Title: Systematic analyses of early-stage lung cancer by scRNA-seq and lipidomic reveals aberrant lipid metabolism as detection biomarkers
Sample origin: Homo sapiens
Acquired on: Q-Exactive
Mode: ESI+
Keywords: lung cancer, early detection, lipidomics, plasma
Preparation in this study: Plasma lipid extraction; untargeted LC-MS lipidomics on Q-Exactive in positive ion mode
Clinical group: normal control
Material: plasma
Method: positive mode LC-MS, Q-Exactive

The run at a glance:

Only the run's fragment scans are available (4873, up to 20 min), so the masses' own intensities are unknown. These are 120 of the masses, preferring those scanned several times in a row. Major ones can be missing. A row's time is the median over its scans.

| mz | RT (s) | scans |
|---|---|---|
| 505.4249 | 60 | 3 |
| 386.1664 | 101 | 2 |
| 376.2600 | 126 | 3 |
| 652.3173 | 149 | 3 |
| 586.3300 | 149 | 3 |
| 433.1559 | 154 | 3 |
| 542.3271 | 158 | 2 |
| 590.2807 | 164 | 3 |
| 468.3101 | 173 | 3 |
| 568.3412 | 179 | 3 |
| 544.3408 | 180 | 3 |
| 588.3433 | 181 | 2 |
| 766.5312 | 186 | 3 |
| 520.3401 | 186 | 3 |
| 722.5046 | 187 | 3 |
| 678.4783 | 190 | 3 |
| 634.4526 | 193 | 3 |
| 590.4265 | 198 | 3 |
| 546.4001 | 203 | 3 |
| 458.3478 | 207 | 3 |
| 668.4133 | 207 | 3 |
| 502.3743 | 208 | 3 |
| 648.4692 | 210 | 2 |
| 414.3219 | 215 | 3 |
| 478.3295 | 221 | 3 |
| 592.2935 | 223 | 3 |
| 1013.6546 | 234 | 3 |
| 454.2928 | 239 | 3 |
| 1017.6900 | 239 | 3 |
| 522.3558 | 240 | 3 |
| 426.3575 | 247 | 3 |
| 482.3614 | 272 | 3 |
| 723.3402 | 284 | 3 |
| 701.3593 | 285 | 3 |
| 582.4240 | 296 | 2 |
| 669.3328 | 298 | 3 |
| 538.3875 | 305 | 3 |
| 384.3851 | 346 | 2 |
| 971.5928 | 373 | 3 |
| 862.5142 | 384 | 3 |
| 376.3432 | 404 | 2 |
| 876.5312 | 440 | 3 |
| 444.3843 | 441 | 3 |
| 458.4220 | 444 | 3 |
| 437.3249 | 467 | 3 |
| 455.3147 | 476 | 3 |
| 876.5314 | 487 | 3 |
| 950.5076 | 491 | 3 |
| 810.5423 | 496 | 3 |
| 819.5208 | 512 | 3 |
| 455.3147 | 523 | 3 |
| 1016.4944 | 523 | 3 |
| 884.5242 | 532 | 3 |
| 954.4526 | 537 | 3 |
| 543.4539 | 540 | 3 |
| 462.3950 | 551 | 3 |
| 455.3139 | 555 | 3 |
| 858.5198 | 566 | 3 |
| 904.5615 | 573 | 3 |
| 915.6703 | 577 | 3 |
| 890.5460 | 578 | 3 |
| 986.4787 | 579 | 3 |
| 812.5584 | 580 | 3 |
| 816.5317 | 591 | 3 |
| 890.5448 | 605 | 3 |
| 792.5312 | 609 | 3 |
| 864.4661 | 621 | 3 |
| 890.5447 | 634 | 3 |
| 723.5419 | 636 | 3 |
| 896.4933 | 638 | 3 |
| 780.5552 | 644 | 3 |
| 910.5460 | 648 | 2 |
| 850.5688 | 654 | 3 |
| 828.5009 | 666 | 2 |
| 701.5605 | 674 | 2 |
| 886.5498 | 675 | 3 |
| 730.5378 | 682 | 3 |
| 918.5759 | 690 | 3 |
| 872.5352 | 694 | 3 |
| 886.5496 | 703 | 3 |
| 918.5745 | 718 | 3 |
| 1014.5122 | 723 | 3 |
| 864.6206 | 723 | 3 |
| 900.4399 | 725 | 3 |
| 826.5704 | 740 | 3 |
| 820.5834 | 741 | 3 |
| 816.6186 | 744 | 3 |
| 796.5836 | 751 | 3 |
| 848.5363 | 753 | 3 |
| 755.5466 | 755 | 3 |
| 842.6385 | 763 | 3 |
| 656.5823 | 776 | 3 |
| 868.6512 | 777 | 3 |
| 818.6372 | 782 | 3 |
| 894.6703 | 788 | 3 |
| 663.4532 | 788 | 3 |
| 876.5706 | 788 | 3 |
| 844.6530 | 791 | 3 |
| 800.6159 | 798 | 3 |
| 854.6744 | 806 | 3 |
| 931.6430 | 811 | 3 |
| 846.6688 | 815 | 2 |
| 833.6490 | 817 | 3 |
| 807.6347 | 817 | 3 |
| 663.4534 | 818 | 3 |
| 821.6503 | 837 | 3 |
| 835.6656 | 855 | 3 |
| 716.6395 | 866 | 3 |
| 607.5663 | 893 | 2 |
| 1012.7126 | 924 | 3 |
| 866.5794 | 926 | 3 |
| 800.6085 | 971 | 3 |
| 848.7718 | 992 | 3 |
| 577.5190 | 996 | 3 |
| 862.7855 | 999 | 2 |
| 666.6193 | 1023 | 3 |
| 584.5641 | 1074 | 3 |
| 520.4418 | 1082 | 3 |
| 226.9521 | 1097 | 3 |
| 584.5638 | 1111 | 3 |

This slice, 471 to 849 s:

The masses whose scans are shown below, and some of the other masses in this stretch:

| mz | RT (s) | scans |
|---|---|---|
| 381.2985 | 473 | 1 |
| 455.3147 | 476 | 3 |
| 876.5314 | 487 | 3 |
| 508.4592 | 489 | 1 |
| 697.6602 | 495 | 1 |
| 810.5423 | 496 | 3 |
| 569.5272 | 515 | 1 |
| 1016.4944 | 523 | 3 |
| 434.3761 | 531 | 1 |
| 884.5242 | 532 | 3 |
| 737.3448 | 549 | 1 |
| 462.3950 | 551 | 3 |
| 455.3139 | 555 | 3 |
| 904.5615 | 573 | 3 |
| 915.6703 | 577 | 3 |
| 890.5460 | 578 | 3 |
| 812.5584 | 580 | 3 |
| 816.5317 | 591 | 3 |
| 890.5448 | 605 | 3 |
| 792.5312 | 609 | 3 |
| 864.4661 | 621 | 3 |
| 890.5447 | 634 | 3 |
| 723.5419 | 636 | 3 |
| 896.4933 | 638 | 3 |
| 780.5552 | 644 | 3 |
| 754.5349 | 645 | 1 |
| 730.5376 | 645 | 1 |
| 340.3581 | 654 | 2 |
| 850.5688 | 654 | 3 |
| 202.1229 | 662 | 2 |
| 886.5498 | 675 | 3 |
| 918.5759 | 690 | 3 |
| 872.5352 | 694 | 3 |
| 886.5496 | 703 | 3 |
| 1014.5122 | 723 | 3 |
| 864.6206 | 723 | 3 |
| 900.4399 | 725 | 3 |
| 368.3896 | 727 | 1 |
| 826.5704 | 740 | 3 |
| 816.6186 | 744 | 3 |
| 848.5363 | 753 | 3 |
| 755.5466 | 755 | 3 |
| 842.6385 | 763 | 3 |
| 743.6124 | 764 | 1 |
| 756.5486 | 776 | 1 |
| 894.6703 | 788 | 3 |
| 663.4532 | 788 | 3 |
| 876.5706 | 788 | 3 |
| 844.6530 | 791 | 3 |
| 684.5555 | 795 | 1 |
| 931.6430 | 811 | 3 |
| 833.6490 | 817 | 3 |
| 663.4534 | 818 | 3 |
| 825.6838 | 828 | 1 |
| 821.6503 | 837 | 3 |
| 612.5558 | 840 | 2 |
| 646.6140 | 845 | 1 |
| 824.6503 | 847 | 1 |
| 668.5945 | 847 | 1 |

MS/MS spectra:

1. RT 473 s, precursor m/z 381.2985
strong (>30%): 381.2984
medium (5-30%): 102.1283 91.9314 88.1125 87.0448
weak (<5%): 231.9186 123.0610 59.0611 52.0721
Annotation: By mass alone: 102.1283 C6H16N+, 88.1125 C5H14N+, 87.0448 C4H7O2+, 59.0611 C2H7N2+.

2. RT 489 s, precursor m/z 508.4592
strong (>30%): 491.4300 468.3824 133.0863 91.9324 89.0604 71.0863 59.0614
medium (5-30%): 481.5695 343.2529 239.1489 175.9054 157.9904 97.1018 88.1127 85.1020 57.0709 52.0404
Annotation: Composition C28H62NO6+; not identified further. Likely class: Organooxygen compounds.
Annotated peaks: 57.0709: C4H9+; 71.0863: C5H11+; 85.1020: C6H13+; 97.1018: C7H13+; 239.1489: C10H23O6+; 491.4300: C28H59O6+

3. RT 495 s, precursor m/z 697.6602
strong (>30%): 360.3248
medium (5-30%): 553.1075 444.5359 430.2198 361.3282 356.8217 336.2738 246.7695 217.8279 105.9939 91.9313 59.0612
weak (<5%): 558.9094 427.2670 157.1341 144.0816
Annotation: Composition C44H86N2NaO2+; not identified further. This ion alone may not settle the call.
Annotated peaks: 59.0612: C2H7N2+; 144.0816: C10H10N+; 157.1341: C8H17N2O+; 360.3248: C22H43NNaO+

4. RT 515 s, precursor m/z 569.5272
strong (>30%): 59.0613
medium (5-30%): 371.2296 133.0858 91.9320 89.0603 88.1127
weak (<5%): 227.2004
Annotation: By mass alone: 89.0603 C4H9O2+, 88.1127 C5H14N+, 59.0613 C2H7N2+.

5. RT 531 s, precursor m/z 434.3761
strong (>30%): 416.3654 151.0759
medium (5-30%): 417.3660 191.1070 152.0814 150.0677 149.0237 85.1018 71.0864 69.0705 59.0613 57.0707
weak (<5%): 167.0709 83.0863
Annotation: Mass differences fit H2O to 416.3654. Formula candidates: C26H48N3O2+ 0.72. Top candidate: [M+H]+ of C26H47N3O2. Under C26H48N3O2+: assigned ions: 416.3654 C26H46N3O+, 191.1070 C12H15O2+, 151.0759 C9H11O2+, 150.0677 C7H8N3O+, 85.1018 C6H13+, 83.0863 C6H11+, 71.0864 C5H11+, 69.0705 C5H9+, 59.0613 C2H7N2+, 57.0707 C4H9+.

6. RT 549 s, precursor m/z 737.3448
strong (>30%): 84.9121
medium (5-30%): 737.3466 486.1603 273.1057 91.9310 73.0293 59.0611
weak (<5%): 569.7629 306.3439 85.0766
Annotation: By mass alone: 73.0293 C3H5O2+, 59.0611 C2H7N2+.

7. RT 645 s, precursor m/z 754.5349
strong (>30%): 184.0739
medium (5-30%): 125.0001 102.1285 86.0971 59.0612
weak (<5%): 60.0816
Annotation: [M+H]+ of PC 34:4, C42H76NO8P (rule-based lipid annotation).
Annotated peaks: 60.0816: C3H10N+; 86.0971: C5H12N+; 102.1285: C6H16N+; 125.0001: C2H6O4P+; 184.0739: C5H15NO4P+

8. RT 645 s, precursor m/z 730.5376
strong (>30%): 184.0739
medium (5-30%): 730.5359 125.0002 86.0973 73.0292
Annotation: Lipid: PC 32:2 (C40H76NO8P, [M+H]+).
Annotated peaks: 73.0292: C3H5O2+; 86.0973: C5H12N+; 125.0002: C2H6O4P+; 184.0739: C5H15NO4P+; 730.5359: precursor

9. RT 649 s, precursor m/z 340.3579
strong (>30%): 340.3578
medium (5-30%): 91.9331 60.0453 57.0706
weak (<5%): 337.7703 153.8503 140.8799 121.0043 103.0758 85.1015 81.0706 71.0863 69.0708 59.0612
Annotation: C22H46NO+; most likely C22H45NO as [M+H]+. No structure assigned.
Ranked candidates for C22H45NO [M+H]+: N-icosylacetamide, CCCCCCCCCCCCCCCCCCCCNC(C)=O (0.47); Docosanamide, CCCCCCCCCCCCCCCCCCCCCC(N)=O (0.11); other (0.42)
Annotated peaks: 57.0706: C4H9+; 60.0453: C2H6NO+; 69.0708: C5H9+; 71.0863: C5H11+; 81.0706: C6H9+; 85.1015: C6H13+; 340.3578: precursor

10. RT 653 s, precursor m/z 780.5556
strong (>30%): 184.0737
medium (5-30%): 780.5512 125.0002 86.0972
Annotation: [M+H]+ of PC 36:5, C44H78NO8P (rule-based lipid annotation).
Annotated peaks: 86.0972: C5H12N+; 125.0002: C2H6O4P+; 184.0737: C5H15NO4P+; 780.5512: precursor

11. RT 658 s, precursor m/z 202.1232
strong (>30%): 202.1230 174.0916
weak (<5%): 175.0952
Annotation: Composition C13H16NO+; not identified further. Likely class: Quinolines and derivatives.
Annotated peaks: 174.0916: C11H12NO+; 202.1230: precursor

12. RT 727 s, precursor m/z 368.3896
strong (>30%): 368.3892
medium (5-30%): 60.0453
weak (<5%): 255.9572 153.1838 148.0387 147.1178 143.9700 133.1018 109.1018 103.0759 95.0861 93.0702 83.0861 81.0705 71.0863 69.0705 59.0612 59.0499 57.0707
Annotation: C24H50NO+; most likely C24H49NO as [M+H]+. No structure assigned. Likely class: Carboxylic acids and derivatives.
Ranked candidates for C24H49NO [M+H]+: N-docosylacetamide, CCCCCCCCCCCCCCCCCCCCCCNC(C)=O (0.54); other (0.46)
Annotated peaks: 57.0707: C4H9+; 59.0499: C3H7O+; 60.0453: C2H6NO+; 69.0705: C5H9+; 71.0863: C5H11+; 81.0705: C6H9+; 83.0861: C6H11+; 93.0702: C7H9+; 95.0861: C7H11+; 109.1018: C8H13+; 368.3892: precursor

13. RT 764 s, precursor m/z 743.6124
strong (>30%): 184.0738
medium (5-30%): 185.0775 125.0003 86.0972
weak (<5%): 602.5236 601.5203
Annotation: Lipid SM 37:2;O2 (C42H83N2O6P, [M+H]+); chains and positions are not fixed.
Annotated peaks: 86.0972: C5H12N+; 184.0738: C5H15NO4P+

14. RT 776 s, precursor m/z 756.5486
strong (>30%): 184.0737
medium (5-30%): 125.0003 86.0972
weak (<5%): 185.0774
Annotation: Lipid PC 34:3 (C42H78NO8P, [M+H]+); chains and positions are not fixed.
Annotated peaks: 86.0972: C5H12N+; 125.0003: C2H6O4P+; 184.0737: C5H15NO4P+

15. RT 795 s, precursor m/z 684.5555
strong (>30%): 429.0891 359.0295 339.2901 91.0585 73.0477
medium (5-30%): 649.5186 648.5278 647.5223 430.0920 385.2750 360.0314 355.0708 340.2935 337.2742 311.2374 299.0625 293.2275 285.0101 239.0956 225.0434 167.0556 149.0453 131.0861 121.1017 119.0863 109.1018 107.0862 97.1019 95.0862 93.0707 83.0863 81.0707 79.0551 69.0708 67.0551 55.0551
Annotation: The fragments point to diacylglycerol: DG 18:1_22:6, C43H70O5, [M+NH4]+. Chain lengths come from the fragments; sn-positions and double-bond positions are open.
Annotated peaks: 55.0551: C4H7+; 67.0551: C5H7+; 69.0708: C5H9+; 79.0551: C6H7+; 81.0707: C6H9+; 83.0863: C6H11+; 93.0707: C7H9+; 95.0862: C7H11+; 97.1019: C7H13+; 107.0862: C8H11+; 109.1018: C8H13+; 119.0863: C9H11+; 121.1017: C9H13+; 131.0861: C10H11+; 149.0453: C5H9O5+; 293.2275: C22H29+; 311.2374: C22H31O+; 337.2742: C21H37O3+; 339.2901: C21H39O3+; 385.2750: C25H37O3+; 649.5186: C43H69O4+

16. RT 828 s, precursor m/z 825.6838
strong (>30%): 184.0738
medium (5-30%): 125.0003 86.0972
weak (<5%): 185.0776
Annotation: Composition C48H94N2O6P+; not identified further.
Annotated peaks: 86.0972: C5H12N+; 184.0738: C5H15NO4P+

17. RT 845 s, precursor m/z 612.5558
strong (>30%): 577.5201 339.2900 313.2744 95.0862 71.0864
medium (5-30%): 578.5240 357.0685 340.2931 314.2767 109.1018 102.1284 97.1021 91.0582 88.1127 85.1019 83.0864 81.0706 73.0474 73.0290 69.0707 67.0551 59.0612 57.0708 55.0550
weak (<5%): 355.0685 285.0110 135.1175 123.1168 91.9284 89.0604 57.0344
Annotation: Composition C37H74NO5+; not identified further. Likely class: Glycerolipids.
Annotated peaks: 55.0550: C4H7+; 57.0344: C3H5O+; 57.0708: C4H9+; 67.0551: C5H7+; 69.0707: C5H9+; 71.0864: C5H11+; 73.0290: C3H5O2+; 81.0706: C6H9+; 83.0864: C6H11+; 85.1019: C6H13+; 95.0862: C7H11+; 97.1021: C7H13+; 109.1018: C8H13+; 123.1168: C9H15+; 135.1175: C10H15+; 313.2744: C19H37O3+; 339.2900: C21H39O3+; 577.5201: C37H69O4+

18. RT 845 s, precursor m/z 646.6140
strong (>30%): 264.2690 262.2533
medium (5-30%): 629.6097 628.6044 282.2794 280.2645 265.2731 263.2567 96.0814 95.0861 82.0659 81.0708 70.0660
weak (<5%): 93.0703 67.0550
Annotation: [M+H]+ of Cer 42:3;O2, C42H79NO3 (rule-based lipid annotation).
Annotated peaks: 67.0550: C5H7+; 70.0660: C4H8N+; 81.0708: C6H9+; 82.0659: C5H8N+; 93.0703: C7H9+; 95.0861: C7H11+; 96.0814: C6H10N+; 262.2533: C18H32N+; 264.2690: C18H34N+; 280.2645: C18H34NO+; 282.2794: C18H36NO+; 628.6044: C42H78NO2+

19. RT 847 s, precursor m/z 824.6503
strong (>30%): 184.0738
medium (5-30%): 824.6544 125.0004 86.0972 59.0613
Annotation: C48H91NO7P+; most likely C48H90NO7P as [M+H]+. No structure assigned. Likely class: Glycerophospholipids.
Annotated peaks: 86.0972: C5H12N+; 125.0004: C2H6O4P+; 184.0738: C5H15NO4P+; 824.6544: precursor

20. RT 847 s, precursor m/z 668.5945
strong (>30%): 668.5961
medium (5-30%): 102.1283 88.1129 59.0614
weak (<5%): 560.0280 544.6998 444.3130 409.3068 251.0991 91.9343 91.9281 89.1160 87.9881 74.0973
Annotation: Comes out with scan 18, and the two masses fit one molecule, C42H79NO3, as [M+H]+ there and [M+Na]+ here. Lipid Cer 42:3;O2 (C42H79NO3, [M+Na]+); chains and positions are not fixed. This ion alone may not settle the call.
Annotated peaks: 74.0973: C4H12N+; 88.1129: C5H14N+; 102.1283: C6H16N+; 668.5961: precursor

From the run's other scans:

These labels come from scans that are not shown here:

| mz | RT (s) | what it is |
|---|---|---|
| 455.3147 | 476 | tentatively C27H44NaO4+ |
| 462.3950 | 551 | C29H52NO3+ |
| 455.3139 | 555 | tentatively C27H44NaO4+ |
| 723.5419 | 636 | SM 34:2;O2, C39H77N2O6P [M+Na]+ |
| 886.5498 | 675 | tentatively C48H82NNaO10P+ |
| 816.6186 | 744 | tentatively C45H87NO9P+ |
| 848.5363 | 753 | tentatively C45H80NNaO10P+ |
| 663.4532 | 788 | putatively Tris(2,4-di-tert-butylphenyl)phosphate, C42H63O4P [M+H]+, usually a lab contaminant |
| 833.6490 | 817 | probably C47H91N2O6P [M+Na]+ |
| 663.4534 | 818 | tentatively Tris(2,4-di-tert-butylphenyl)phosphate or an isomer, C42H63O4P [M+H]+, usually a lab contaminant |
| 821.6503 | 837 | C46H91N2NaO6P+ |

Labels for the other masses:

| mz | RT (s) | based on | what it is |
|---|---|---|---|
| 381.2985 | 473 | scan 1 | unlabelled |
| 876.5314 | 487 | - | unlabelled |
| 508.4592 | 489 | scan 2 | C28H62NO6+ |
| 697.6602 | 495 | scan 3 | probably C44H86N2NaO2+ |
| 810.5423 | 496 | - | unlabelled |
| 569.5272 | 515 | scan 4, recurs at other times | unlabelled (perhaps background, or a peak's tail) |
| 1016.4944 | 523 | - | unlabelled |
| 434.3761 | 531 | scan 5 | unlabelled |
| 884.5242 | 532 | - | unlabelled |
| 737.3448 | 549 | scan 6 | unlabelled |
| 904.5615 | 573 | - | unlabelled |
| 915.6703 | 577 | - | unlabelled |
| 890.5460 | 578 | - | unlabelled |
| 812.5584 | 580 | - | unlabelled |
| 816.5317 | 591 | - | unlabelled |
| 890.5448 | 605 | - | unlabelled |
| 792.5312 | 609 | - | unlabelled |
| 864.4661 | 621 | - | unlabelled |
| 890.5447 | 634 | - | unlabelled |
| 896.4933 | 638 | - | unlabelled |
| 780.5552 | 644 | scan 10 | PC 36:5, C44H78NO8P [M+H]+ |
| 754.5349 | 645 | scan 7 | PC 34:4, C42H76NO8P [M+H]+ |
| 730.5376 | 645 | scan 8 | PC 32:2, C40H76NO8P [M+H]+ |
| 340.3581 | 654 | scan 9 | probably C22H45NO [M+H]+ |
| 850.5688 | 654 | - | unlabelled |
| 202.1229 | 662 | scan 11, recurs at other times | C13H16NO+ (perhaps background, or a peak's tail) |
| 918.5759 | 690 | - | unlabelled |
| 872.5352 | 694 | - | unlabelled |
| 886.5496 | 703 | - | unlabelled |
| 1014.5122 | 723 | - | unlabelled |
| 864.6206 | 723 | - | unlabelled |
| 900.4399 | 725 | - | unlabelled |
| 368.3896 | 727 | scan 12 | probably C24H49NO [M+H]+ |
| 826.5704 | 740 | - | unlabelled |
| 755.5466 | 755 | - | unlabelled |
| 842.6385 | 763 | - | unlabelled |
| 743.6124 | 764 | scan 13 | SM 37:2;O2, C42H83N2O6P [M+H]+ |
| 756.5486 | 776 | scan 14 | PC 34:3, C42H78NO8P [M+H]+ |
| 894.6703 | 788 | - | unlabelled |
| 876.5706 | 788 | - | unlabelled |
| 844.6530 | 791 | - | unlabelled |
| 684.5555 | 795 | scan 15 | DG 18:1_22:6, C43H70O5 [M+NH4]+ |
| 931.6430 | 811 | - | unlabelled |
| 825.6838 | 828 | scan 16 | C48H94N2O6P+ |
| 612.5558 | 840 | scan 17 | C37H74NO5+ |
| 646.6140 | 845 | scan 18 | Cer 42:3;O2, C42H79NO3 [M+H]+ |
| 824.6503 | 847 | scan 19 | probably C48H90NO7P [M+H]+ |
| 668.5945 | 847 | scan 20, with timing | probably [M+Na]+ of the molecule that gives 646.6140 (Cer 42:3;O2) |

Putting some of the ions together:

- At 845 s, 2 masses probably come from one molecule, Cer 42:3;O2 (C42H79NO3): 646.6140 [M+H]+ and 668.5945 [M+Na]+.